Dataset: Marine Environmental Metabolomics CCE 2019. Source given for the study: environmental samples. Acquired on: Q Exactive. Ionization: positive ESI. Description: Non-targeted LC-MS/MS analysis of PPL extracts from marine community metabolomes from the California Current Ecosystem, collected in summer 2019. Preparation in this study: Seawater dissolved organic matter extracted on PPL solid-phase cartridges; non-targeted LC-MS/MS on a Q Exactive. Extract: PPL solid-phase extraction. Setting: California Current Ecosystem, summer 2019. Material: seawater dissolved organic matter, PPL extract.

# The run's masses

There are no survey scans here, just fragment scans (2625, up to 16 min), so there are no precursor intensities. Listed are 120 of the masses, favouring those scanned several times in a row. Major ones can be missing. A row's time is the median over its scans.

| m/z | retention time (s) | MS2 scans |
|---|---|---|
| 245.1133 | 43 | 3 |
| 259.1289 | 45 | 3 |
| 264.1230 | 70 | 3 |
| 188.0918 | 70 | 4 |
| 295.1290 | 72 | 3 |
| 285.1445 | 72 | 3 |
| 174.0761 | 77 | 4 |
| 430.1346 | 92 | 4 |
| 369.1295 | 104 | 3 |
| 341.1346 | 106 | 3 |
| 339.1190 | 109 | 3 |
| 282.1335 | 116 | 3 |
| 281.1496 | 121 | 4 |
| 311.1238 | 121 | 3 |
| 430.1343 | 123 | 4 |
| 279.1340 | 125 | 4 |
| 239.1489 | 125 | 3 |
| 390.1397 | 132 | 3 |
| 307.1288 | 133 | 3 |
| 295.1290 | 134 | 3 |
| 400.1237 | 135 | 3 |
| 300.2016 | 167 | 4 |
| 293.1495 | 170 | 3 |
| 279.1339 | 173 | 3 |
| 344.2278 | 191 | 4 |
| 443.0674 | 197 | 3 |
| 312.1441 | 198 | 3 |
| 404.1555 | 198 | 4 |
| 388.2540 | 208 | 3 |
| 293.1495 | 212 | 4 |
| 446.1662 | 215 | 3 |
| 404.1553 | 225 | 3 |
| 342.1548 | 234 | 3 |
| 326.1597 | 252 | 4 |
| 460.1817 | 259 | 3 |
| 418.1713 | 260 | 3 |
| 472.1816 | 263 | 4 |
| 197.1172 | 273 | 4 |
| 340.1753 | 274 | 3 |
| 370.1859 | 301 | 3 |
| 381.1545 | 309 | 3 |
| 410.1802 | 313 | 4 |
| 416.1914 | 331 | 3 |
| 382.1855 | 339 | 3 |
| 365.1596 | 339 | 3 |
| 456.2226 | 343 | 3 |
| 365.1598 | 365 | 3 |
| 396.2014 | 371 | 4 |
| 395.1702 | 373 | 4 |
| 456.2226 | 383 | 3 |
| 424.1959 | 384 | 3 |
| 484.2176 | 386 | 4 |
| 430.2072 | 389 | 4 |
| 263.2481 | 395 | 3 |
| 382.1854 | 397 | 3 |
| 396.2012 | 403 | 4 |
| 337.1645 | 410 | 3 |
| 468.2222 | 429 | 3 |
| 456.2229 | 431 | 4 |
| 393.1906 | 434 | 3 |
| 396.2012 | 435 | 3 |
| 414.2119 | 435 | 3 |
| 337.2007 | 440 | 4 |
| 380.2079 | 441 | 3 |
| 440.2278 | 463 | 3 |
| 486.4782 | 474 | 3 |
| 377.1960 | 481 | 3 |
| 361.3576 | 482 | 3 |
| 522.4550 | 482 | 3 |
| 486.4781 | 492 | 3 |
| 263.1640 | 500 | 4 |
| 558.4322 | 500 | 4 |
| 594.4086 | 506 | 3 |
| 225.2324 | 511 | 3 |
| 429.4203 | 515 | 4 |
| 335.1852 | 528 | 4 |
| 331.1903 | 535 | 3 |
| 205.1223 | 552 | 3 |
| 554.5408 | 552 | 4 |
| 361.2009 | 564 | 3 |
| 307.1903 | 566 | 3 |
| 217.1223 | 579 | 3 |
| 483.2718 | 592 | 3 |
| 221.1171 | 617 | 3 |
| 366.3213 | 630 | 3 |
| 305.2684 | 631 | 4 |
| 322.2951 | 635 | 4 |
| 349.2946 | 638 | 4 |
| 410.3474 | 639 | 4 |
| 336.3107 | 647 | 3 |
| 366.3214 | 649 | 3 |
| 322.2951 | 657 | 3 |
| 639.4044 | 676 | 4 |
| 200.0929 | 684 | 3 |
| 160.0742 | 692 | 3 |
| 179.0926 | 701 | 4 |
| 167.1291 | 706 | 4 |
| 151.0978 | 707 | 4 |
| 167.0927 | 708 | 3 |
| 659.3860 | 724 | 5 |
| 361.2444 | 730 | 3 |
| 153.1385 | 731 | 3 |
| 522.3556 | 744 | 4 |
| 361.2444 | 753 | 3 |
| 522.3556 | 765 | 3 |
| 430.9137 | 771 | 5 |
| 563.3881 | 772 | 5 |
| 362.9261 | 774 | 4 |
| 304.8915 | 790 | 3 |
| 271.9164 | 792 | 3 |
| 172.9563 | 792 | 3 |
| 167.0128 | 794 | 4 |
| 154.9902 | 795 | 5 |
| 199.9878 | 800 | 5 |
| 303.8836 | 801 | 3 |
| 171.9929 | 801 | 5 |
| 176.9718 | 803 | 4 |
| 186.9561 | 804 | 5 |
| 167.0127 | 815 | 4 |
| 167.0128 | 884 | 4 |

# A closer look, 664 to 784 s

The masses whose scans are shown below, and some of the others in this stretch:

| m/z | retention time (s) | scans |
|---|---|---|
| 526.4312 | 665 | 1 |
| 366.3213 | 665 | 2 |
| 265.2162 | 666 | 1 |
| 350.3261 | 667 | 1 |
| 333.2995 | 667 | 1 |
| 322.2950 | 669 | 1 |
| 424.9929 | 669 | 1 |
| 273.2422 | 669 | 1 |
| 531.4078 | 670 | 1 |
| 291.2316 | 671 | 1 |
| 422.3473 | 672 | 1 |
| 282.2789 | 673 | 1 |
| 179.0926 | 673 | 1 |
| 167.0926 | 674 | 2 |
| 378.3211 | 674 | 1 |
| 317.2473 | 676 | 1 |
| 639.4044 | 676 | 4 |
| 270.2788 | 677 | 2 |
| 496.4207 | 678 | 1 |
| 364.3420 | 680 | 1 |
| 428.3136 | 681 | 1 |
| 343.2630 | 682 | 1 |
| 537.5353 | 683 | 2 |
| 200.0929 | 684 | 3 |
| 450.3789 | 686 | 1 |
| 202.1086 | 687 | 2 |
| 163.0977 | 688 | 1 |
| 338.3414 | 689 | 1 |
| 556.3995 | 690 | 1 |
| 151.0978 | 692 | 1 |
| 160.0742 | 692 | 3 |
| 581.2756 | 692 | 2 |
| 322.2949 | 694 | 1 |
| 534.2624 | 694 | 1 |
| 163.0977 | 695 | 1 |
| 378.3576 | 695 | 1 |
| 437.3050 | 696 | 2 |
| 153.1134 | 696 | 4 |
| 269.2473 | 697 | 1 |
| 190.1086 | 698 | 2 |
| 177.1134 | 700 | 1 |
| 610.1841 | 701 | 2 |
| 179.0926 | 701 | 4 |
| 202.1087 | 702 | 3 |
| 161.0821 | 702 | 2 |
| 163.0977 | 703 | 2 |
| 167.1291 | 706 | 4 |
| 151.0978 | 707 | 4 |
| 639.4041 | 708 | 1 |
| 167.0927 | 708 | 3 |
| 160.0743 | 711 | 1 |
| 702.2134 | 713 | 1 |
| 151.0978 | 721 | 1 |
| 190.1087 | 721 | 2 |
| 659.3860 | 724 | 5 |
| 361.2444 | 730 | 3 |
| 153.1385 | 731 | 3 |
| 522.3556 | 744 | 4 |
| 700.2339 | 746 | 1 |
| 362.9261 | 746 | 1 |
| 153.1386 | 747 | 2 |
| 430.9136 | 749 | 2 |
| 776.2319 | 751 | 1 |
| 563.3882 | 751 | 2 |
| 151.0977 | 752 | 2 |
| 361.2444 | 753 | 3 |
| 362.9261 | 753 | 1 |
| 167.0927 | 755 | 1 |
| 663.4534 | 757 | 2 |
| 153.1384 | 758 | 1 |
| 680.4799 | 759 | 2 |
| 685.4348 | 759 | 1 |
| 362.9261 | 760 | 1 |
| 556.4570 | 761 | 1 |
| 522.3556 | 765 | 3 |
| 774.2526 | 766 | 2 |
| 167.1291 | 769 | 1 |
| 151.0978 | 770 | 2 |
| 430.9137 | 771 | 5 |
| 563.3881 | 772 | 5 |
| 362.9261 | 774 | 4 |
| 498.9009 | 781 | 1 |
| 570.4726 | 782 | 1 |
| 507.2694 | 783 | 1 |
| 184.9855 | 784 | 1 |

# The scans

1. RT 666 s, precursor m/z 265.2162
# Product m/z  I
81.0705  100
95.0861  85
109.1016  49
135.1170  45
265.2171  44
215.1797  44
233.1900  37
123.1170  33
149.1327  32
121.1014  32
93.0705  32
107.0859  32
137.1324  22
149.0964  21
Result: Ion formula C17H29O2+; adduct and structure open. Class: Fatty Acyls.
Peaks: 81.0705 C6H9+; 93.0705 C7H9+; 95.0861 C7H11+; 107.0859 C8H11+; 109.1016 C8H13+; 121.1014 C9H13+; 123.1170 C9H15+; 135.1170 C10H15+; 137.1324 C10H17+; 149.0964 C10H13O+; 149.1327 C11H17+; 215.1797 C16H23+; 233.1900 C16H25O+; 265.2171 C17H29O2+ precursor

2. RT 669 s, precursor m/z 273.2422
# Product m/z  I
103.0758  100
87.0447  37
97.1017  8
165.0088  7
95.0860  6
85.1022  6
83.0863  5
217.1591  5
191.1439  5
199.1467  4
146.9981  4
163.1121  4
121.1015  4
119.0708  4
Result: Likely formula C16H32O3 ([M+H]+, ion C16H33O3+).
Peaks: 83.0863 C6H11+; 85.1022 C6H13+; 87.0447 C4H7O2+; 95.0860 C7H11+; 97.1017 C7H13+; 103.0758 C5H11O2+; 121.1015 C9H13+

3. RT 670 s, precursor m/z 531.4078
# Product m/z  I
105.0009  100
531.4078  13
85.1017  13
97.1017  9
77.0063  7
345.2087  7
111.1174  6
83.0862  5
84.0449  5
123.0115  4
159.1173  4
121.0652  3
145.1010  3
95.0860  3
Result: Likely formula C30H58O5S ([M+H]+, ion C30H59O5S+).
Peaks: 77.0063 C2H5OS+; 83.0862 C6H11+; 85.1017 C6H13+; 97.1017 C7H13+; 105.0009 C3H5O2S+; 111.1174 C8H15+; 123.0115 C3H7O3S+; 531.4078 C30H59O5S+ precursor

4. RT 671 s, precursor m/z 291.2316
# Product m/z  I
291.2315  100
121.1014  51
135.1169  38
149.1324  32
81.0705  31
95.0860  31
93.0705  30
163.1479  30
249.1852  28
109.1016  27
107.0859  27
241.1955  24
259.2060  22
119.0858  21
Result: Ion formula C19H31O2+; adduct and structure open.
Peaks: 81.0705 C6H9+; 93.0705 C7H9+; 95.0860 C7H11+; 107.0859 C8H11+; 109.1016 C8H13+; 119.0858 C9H11+; 121.1014 C9H13+; 135.1169 C10H15+; 149.1324 C11H17+; 163.1479 C12H19+; 241.1955 C18H25+; 249.1852 C16H25O2+; 259.2060 C18H27O+; 291.2315 C19H31O2+ precursor

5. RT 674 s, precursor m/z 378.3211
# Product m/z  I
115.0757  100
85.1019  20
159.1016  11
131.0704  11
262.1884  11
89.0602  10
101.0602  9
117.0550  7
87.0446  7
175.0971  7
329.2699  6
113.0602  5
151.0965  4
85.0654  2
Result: Best ion formula, uncertain: C20H44NO5+.
Peaks: 85.1019 C6H13+; 87.0446 C4H7O2+; 101.0602 C5H9O2+; 113.0602 C6H9O2+; 115.0757 C6H11O2+; 117.0550 C5H9O3+; 131.0704 C6H11O3+; 151.0965 C6H15O4+; 159.1016 C8H15O3+; 175.0971 C8H15O4+; 329.2699 C19H37O4+

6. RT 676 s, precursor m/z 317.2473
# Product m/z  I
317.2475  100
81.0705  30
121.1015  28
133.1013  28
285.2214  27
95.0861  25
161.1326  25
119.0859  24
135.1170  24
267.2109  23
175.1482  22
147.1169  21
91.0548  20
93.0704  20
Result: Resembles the [M+H]+ spectrum of FA 20:5 ethyl ester (m/z 331.2632); the precursor differs by -CH2. 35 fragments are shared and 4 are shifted. Formula C21H32O2, [M+H]+. Likely change: one CH2 fewer (demethylated form or lower homolog). The scaffold is a hypothesis.
Peaks: 81.0705 C6H9+; 91.0548 C7H7+; 93.0704 C7H9+; 95.0861 C7H11+; 119.0859 C9H11+; 121.1015 C9H13+; 133.1013 C10H13+; 135.1170 C10H15+; 147.1169 C11H15+; 161.1326 C12H17+; 175.1482 C13H19+; 267.2109 C20H27+; 285.2214 C20H29O+; 317.2475 C21H33O2+ precursor

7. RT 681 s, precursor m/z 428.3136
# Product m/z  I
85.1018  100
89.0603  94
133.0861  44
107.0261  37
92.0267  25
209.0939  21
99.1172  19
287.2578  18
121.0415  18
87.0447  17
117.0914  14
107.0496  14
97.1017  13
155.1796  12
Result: Best ion formula, uncertain: C25H43NNaO3+. Another ion of the same compound would help confirm this.
Peaks: 85.1018 C6H13+; 87.0447 C4H7O2+; 92.0267 C6H4O+•; 97.1017 C7H13+; 99.1172 C7H15+; 107.0496 C7H7O+; 117.0914 C6H13O2+; 155.1796 C11H23+

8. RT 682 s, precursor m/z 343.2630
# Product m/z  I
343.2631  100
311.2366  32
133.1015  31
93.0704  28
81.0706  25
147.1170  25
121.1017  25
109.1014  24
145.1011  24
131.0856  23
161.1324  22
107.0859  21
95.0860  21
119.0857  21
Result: Ion formula C23H35O2+; adduct and structure open. Class: Fatty Acyls.
Peaks: 81.0706 C6H9+; 93.0704 C7H9+; 95.0860 C7H11+; 107.0859 C8H11+; 109.1014 C8H13+; 119.0857 C9H11+; 121.1017 C9H13+; 131.0856 C10H11+; 133.1015 C10H13+; 145.1011 C11H13+; 147.1170 C11H15+; 161.1324 C12H17+; 343.2631 C23H35O2+ precursor

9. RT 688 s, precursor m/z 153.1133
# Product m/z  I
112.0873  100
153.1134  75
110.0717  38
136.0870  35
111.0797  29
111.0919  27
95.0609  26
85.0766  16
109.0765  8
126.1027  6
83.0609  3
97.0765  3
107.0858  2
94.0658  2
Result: Ion formula C7H13N4+; adduct and structure open.
Peaks: 85.0766 C4H9N2+; 95.0609 C5H7N2+; 109.0765 C6H9N2+; 110.0717 C5H8N3+; 111.0919 C6H11N2+; 112.0873 C5H10N3+; 126.1027 C6H12N3+; 136.0870 C7H10N3+; 153.1134 C7H13N4+ precursor

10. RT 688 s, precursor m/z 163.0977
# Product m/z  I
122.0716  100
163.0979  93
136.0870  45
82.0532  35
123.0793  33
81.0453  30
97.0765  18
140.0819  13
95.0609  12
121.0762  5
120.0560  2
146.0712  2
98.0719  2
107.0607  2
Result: Ion formula C8H11N4+; adduct and structure open.
Peaks: 81.0453 C4H5N2+; 95.0609 C5H7N2+; 97.0765 C5H9N2+; 121.0762 C7H9N2+; 122.0716 C6H8N3+; 123.0793 C6H9N3+•; 136.0870 C7H10N3+; 163.0979 C8H11N4+ precursor

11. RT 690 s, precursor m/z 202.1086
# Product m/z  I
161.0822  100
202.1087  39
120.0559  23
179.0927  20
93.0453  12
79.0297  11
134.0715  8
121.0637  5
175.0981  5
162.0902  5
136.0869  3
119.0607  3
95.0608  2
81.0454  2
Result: Ion formula C10H12N5+; adduct and structure open.
Peaks: 79.0297 C4H3N2+; 93.0453 C5H5N2+; 120.0559 C6H6N3+; 134.0715 C7H8N3+; 161.0822 C8H9N4+; 175.0981 C9H11N4+; 202.1087 C10H12N5+ precursor

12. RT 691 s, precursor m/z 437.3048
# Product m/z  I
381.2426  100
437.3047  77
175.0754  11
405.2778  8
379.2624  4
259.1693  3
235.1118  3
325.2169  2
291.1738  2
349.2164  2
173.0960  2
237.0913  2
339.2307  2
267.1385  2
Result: Ion formula C29H41O3+; adduct and structure open.
Peaks: 175.0754 C11H11O2+; 381.2426 C25H33O3+; 437.3047 C29H41O3+ precursor

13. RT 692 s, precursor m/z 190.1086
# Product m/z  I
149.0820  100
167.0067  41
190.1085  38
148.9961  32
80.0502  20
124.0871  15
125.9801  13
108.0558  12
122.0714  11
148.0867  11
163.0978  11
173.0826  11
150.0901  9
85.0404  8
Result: Ion formula C9H12N5+; adduct and structure open.
Peaks: 80.0502 C5H6N+; 108.0558 C5H6N3+; 122.0714 C6H8N3+; 124.0871 C6H10N3+; 148.0867 C8H10N3+; 149.0820 C7H9N4+; 163.0978 C8H11N4+; 173.0826 C9H9N4+; 190.1085 C9H12N5+ precursor

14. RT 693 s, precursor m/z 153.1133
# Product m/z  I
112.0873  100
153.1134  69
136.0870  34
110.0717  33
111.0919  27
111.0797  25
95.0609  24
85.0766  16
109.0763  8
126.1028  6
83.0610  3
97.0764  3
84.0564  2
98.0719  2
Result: Ion formula C7H13N4+; adduct and structure open.
Peaks: 85.0766 C4H9N2+; 95.0609 C5H7N2+; 109.0763 C6H9N2+; 110.0717 C5H8N3+; 111.0919 C6H11N2+; 112.0873 C5H10N3+; 126.1028 C6H12N3+; 136.0870 C7H10N3+; 153.1134 C7H13N4+ precursor

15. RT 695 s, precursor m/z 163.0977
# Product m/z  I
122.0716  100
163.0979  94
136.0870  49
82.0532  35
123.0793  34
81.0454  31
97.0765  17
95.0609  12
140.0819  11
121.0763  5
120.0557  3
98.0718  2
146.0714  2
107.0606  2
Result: Ion formula C8H11N4+; adduct and structure open.
Peaks: 81.0454 C4H5N2+; 95.0609 C5H7N2+; 97.0765 C5H9N2+; 121.0763 C7H9N2+; 122.0716 C6H8N3+; 123.0793 C6H9N3+•; 136.0870 C7H10N3+; 163.0979 C8H11N4+ precursor

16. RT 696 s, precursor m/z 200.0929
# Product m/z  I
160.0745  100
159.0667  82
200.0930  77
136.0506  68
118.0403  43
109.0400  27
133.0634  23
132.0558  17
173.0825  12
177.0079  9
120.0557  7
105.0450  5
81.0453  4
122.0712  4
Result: Ion formula C10H10N5+; adduct and structure open.
Peaks: 81.0453 C4H5N2+; 105.0450 C6H5N2+; 118.0403 C6H4N3+; 120.0557 C6H6N3+; 132.0558 C7H6N3+; 133.0634 C7H7N3+•; 159.0667 C8H7N4+; 160.0745 C8H8N4+•; 173.0825 C9H9N4+; 200.0930 C10H10N5+ precursor

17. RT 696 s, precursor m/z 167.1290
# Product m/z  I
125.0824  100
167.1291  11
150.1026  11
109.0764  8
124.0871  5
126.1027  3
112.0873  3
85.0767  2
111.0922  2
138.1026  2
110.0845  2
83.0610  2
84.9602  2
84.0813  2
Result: Likely formula C8H14N4 ([M+H]+, ion C8H15N4+).
Peaks: 109.0764 C6H9N2+; 124.0871 C6H10N3+; 125.0824 C5H9N4+; 150.1026 C8H12N3+; 167.1291 C8H15N4+ precursor

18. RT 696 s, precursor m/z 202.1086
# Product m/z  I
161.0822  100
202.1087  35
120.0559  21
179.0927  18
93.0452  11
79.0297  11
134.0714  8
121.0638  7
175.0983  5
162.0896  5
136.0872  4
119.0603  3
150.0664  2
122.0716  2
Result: Ion formula C10H12N5+; adduct and structure open.
Peaks: 79.0297 C4H3N2+; 93.0452 C5H5N2+; 120.0559 C6H6N3+; 134.0714 C7H8N3+; 161.0822 C8H9N4+; 175.0983 C9H11N4+; 202.1087 C10H12N5+ precursor

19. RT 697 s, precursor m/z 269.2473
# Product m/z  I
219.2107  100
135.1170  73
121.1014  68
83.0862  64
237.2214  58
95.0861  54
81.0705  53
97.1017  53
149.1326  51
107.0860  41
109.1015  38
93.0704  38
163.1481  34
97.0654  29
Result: Ion formula C17H33O2+; adduct and structure open.
Ranked candidates for C17H34O3 [M+H-H2O]+: 0.07 methyl 7-hydroxyhexadecanoate, CCCCCCCCCC(O)CCCCCC(=O)OC; 0.07 methyl 10-hydroxyhexadecanoate, CCCCCCC(O)CCCCCCCCC(=O)OC; 0.06 methyl 8-hydroxyhexadecanoate, CCCCCCCCC(O)CCCCCCC(=O)OC; 0.05 methyl 6-hydroxyhexadecanoate, CCCCCCCCCCC(O)CCCCC(=O)OC; 0.03 methyl 9-hydroxyhexadecanoate, CCCCCCCC(O)CCCCCCCC(=O)OC; 0.72 something else
Peaks: 81.0705 C6H9+; 83.0862 C6H11+; 93.0704 C7H9+; 95.0861 C7H11+; 97.0654 C6H9O+; 97.1017 C7H13+; 107.0860 C8H11+; 109.1015 C8H13+; 121.1014 C9H13+; 135.1170 C10H15+; 219.2107 C16H27+; 237.2214 C16H29O+

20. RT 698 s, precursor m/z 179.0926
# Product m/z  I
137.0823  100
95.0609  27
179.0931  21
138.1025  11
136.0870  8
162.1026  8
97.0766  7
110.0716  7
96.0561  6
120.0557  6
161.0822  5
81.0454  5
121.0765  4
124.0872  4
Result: Ion formula C8H11N4O+; adduct and structure open.
Peaks: 81.0454 C4H5N2+; 95.0609 C5H7N2+; 96.0561 C4H6N3+; 97.0766 C5H9N2+; 110.0716 C5H8N3+; 120.0557 C6H6N3+; 121.0765 C7H9N2+; 124.0872 C6H10N3+; 136.0870 C7H10N3+; 137.0823 C6H9N4+; 161.0822 C8H9N4+; 179.0931 C8H11N4O+ precursor

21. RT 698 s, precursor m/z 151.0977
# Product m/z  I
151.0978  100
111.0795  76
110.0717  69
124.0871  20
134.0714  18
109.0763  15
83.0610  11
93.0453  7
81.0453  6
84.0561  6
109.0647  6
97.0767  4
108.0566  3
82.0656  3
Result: Ion formula C7H11N4+; adduct and structure open.
Peaks: 81.0453 C4H5N2+; 82.0656 C5H8N+; 83.0610 C4H7N2+; 84.0561 C3H6N3+; 93.0453 C5H5N2+; 97.0767 C5H9N2+; 108.0566 C5H6N3+; 109.0763 C6H9N2+; 110.0717 C5H8N3+; 124.0871 C6H10N3+; 134.0714 C7H8N3+; 151.0978 C7H11N4+ precursor

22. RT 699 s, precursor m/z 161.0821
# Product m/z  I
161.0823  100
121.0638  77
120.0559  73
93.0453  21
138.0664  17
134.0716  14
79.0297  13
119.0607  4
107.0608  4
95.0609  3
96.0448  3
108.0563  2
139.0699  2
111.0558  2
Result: Ion formula C8H9N4+; adduct and structure open.
Peaks: 79.0297 C4H3N2+; 93.0453 C5H5N2+; 95.0609 C5H7N2+; 107.0608 C6H7N2+; 119.0607 C7H7N2+; 120.0559 C6H6N3+; 121.0638 C6H7N3+•; 134.0716 C7H8N3+; 161.0823 C8H9N4+ precursor

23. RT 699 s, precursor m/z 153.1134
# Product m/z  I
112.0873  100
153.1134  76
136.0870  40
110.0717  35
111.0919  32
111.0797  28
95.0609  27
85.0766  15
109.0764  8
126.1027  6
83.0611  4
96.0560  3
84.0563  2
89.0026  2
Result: Ion formula C7H13N4+; adduct and structure open.
Peaks: 85.0766 C4H9N2+; 95.0609 C5H7N2+; 109.0764 C6H9N2+; 110.0717 C5H8N3+; 111.0919 C6H11N2+; 112.0873 C5H10N3+; 126.1027 C6H12N3+; 136.0870 C7H10N3+; 153.1134 C7H13N4+ precursor

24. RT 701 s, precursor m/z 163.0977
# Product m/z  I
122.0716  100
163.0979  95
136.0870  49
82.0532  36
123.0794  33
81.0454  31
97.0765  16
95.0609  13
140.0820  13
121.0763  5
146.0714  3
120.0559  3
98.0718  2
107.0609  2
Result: Ion formula C8H11N4+; adduct and structure open.
Peaks: 81.0454 C4H5N2+; 95.0609 C5H7N2+; 97.0765 C5H9N2+; 121.0763 C7H9N2+; 122.0716 C6H8N3+; 123.0794 C6H9N3+•; 136.0870 C7H10N3+; 163.0979 C8H11N4+ precursor

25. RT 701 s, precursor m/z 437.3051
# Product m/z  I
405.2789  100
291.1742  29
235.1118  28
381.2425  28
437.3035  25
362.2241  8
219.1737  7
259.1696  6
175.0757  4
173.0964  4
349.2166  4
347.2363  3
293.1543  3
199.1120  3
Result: Ion formula C29H41O3+; adduct and structure open.
Peaks: 173.0964 C12H13O+; 175.0757 C11H11O2+; 235.1118 C17H15O+; 259.1696 C17H23O2+; 381.2425 C25H33O3+; 405.2789 C28H37O2+; 437.3035 C29H41O3+ precursor

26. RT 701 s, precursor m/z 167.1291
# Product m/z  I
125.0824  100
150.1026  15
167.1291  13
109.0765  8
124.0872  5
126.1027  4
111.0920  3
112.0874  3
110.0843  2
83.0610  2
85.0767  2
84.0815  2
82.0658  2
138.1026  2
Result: Likely formula C8H14N4 ([M+H]+, ion C8H15N4+).
Peaks: 109.0765 C6H9N2+; 124.0872 C6H10N3+; 125.0824 C5H9N4+; 126.1027 C6H12N3+; 150.1026 C8H12N3+; 167.1291 C8H15N4+ precursor

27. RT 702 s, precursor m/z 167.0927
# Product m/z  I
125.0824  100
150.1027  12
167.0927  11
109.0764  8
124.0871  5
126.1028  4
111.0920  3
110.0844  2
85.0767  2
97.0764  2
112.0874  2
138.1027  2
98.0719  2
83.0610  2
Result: Likely formula C7H10N4O ([M+H]+, ion C7H11N4O+). Class: Organonitrogen compounds.
Ranked candidates for C7H10N4O [M+H]+: 0.06 CC(=O)Nc1nc(C)nc(C)n1 (in silico); 0.05 CC(=O)Nc1nnc(C)c(C)n1 (in silico); 0.04 N-[6-(methylamino)pyrimidin-4-yl]acetamide, CNc1cc(NC(C)=O)ncn1; 0.85 something else
Peaks: 109.0764 C6H9N2+; 124.0871 C6H10N3+; 125.0824 C5H9N4+; 167.0927 C7H11N4O+ precursor

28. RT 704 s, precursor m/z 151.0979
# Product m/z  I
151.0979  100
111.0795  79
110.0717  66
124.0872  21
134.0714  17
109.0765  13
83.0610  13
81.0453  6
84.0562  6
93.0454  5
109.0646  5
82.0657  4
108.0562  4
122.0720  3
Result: Ion formula C7H11N4+; adduct and structure open.
Peaks: 81.0453 C4H5N2+; 82.0657 C5H8N+; 83.0610 C4H7N2+; 84.0562 C3H6N3+; 93.0454 C5H5N2+; 108.0562 C5H6N3+; 109.0765 C6H9N2+; 110.0717 C5H8N3+; 124.0872 C6H10N3+; 134.0714 C7H8N3+; 151.0979 C7H11N4+ precursor

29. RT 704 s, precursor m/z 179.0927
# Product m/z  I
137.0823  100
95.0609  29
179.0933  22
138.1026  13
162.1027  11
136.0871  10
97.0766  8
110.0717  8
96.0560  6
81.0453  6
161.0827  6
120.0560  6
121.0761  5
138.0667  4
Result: Ion formula C8H11N4O+; adduct and structure open.
Peaks: 81.0453 C4H5N2+; 95.0609 C5H7N2+; 96.0560 C4H6N3+; 97.0766 C5H9N2+; 110.0717 C5H8N3+; 120.0560 C6H6N3+; 121.0761 C7H9N2+; 136.0871 C7H10N3+; 137.0823 C6H9N4+; 138.0667 C6H8N3O+; 161.0827 C8H9N4+; 179.0933 C8H11N4O+ precursor

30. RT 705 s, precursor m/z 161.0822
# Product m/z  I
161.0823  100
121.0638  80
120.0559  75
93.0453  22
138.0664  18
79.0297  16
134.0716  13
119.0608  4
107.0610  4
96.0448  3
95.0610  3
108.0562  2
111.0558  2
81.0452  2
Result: Ion formula C8H9N4+; adduct and structure open.
Peaks: 79.0297 C4H3N2+; 93.0453 C5H5N2+; 107.0610 C6H7N2+; 119.0608 C7H7N2+; 120.0559 C6H6N3+; 121.0638 C6H7N3+•; 134.0716 C7H8N3+; 161.0823 C8H9N4+ precursor

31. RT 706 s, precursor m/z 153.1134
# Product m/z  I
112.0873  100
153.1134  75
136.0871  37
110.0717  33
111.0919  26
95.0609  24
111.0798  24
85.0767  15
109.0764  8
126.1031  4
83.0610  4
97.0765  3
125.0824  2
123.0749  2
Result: Ion formula C7H13N4+; adduct and structure open.
Peaks: 85.0767 C4H9N2+; 95.0609 C5H7N2+; 109.0764 C6H9N2+; 110.0717 C5H8N3+; 111.0919 C6H11N2+; 112.0873 C5H10N3+; 126.1031 C6H12N3+; 136.0871 C7H10N3+; 153.1134 C7H13N4+ precursor

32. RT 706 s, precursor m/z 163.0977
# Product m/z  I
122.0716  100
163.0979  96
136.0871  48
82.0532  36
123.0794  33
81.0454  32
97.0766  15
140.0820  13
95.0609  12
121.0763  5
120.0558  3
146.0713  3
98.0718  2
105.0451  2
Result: Ion formula C8H11N4+; adduct and structure open.
Peaks: 81.0454 C4H5N2+; 95.0609 C5H7N2+; 97.0766 C5H9N2+; 121.0763 C7H9N2+; 122.0716 C6H8N3+; 123.0794 C6H9N3+•; 136.0871 C7H10N3+; 163.0979 C8H11N4+ precursor

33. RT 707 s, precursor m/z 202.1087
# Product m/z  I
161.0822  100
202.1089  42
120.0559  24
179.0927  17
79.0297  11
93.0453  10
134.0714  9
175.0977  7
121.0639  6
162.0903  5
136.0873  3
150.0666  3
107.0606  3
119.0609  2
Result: Ion formula C10H12N5+; adduct and structure open.
Peaks: 79.0297 C4H3N2+; 93.0453 C5H5N2+; 120.0559 C6H6N3+; 134.0714 C7H8N3+; 161.0822 C8H9N4+; 175.0977 C9H11N4+; 202.1089 C10H12N5+ precursor

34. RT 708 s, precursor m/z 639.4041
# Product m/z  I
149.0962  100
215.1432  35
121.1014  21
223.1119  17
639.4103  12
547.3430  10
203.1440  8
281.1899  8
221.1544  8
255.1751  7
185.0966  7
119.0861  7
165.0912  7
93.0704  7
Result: Best ion formula, uncertain: C42H55O5+.
Peaks: 93.0704 C7H9+; 119.0861 C9H11+; 121.1014 C9H13+; 149.0962 C10H13O+; 165.0912 C10H13O2+; 185.0966 C13H13O+; 203.1440 C14H19O+; 215.1432 C15H19O+; 221.1544 C14H21O2+; 223.1119 C16H15O+; 255.1751 C18H23O+; 281.1899 C20H25O+; 547.3430 C35H47O5+; 639.4103 C42H55O5+ precursor

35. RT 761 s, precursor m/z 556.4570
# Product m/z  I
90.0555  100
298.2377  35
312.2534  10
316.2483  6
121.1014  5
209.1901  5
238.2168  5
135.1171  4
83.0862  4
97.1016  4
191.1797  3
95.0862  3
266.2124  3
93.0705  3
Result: Ion formula C32H62NO6+; adduct and structure open. Class: Carboxylic acids and derivatives.
Peaks: 83.0862 C6H11+; 90.0555 C3H8NO2+; 121.1014 C9H13+; 135.1171 C10H15+; 209.1901 C14H25O+; 238.2168 C15H28NO+; 298.2377 C17H32NO3+; 312.2534 C18H34NO3+; 316.2483 C17H34NO4+

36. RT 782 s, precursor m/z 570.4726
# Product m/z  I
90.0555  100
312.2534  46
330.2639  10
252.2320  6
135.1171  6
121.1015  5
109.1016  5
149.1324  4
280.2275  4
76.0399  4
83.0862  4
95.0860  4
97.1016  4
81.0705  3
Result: Ion formula C33H64NO6+; adduct and structure open. Class: Carboxylic acids and derivatives.
Peaks: 90.0555 C3H8NO2+; 109.1016 C8H13+; 121.1015 C9H13+; 135.1171 C10H15+; 149.1324 C11H17+; 252.2320 C16H30NO+; 280.2275 C17H30NO2+; 312.2534 C18H34NO3+; 330.2639 C18H36NO4+

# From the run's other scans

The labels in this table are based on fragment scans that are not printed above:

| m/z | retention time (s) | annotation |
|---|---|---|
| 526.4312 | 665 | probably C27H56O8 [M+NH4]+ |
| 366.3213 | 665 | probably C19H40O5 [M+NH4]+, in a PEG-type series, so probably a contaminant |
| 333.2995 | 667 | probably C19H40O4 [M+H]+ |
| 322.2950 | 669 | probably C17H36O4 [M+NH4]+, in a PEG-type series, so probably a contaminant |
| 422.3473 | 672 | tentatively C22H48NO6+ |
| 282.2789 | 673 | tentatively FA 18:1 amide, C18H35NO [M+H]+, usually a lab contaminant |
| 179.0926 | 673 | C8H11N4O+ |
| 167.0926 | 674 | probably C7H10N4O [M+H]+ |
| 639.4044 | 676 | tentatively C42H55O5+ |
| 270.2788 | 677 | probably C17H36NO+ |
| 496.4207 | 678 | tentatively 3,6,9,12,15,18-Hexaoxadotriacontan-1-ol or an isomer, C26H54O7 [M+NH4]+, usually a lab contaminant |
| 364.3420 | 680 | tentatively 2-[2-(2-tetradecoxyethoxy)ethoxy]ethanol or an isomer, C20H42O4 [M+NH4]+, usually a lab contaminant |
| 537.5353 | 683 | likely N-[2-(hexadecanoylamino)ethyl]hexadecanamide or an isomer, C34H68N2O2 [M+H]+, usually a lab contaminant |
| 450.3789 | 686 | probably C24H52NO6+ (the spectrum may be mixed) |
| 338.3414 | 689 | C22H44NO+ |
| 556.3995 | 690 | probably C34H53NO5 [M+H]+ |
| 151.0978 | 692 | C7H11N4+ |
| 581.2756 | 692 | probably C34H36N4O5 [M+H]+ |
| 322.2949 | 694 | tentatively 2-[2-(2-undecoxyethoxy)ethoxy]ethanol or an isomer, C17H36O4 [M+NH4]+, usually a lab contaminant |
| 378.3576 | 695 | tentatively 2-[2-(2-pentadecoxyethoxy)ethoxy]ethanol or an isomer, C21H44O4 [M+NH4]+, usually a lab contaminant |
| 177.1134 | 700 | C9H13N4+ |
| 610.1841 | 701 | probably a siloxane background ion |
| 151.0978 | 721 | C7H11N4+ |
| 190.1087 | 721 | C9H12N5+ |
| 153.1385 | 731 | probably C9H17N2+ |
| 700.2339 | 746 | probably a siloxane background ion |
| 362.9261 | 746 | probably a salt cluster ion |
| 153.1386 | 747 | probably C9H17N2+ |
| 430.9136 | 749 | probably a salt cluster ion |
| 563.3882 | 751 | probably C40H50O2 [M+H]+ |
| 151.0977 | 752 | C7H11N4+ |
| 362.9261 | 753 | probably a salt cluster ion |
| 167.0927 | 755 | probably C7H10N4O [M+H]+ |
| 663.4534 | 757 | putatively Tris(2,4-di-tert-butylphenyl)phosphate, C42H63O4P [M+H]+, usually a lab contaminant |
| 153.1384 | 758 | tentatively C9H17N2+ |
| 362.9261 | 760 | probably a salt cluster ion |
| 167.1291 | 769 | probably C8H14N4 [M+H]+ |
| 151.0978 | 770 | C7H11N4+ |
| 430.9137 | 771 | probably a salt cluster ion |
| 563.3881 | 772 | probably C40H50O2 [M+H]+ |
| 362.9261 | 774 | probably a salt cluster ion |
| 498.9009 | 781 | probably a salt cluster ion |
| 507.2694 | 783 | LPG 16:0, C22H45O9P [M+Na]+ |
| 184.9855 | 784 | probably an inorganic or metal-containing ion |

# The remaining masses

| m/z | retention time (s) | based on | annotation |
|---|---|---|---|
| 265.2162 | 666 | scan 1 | C17H29O2+ |
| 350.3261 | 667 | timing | probably [M+NH4]+ of the molecule that gives 333.2995 (C19H40O4) |
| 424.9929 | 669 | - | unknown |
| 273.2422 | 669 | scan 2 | probably C16H32O3 [M+H]+ |
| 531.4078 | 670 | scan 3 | probably C30H58O5S [M+H]+ |
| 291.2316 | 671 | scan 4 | C19H31O2+ |
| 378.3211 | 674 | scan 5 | tentatively C20H44NO5+ |
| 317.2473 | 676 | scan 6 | probably C21H32O2 [M+H]+ |
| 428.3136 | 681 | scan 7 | tentatively C25H43NNaO3+ |
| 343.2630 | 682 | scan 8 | C23H35O2+ |
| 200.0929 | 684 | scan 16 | C10H10N5+ |
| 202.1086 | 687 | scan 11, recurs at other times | C10H12N5+ (perhaps background, or a peak's tail) |
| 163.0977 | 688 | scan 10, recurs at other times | C8H11N4+ (perhaps background, or a peak's tail) |
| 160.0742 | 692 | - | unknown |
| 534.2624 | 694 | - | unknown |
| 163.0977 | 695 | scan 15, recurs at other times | C8H11N4+ (perhaps background, or a peak's tail) |
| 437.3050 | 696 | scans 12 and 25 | C29H41O3+ |
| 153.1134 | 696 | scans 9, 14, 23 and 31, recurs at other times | C7H13N4+ (perhaps background, or a peak's tail) |
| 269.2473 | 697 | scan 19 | C17H33O2+ |
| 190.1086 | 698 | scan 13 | C9H12N5+ |
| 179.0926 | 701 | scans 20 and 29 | C8H11N4O+ |
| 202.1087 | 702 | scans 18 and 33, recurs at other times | C10H12N5+ (perhaps background, or a peak's tail) |
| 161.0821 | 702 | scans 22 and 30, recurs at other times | C8H9N4+ (perhaps background, or a peak's tail) |
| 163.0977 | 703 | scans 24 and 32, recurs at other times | C8H11N4+ (perhaps background, or a peak's tail) |
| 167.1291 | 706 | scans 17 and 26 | probably C8H14N4 [M+H]+ |
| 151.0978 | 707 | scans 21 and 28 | C7H11N4+ |
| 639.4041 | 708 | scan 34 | tentatively C42H55O5+ |
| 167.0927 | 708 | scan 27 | probably C7H10N4O [M+H]+ |
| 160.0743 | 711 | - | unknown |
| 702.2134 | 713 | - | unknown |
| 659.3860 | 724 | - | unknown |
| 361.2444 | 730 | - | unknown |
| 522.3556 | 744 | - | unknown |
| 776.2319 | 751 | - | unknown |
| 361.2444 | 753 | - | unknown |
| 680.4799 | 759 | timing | probably [M+NH4]+ of the molecule that gives 663.4534 (putatively Tris(2,4-di-tert-butylphenyl)phosphate), usually a lab contaminant |
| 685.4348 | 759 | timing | probably [M+Na]+ of the molecule that gives 663.4534 (putatively Tris(2,4-di-tert-butylphenyl)phosphate), usually a lab contaminant |
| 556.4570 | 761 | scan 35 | C32H62NO6+ |
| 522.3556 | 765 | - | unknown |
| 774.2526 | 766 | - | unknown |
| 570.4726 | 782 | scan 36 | C33H64NO6+ |

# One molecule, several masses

- At 667 s, 2 masses probably come from one molecule, C19H40O4: 333.2995 [M+H]+ and 350.3261 [M+NH4]+.
- At 757 s, 3 masses probably come from one molecule, putatively Tris(2,4-di-tert-butylphenyl)phosphate (C42H63O4P), usually a lab contaminant: 663.4534 [M+H]+, 685.4348 [M+Na]+ and 680.4799 [M+NH4]+.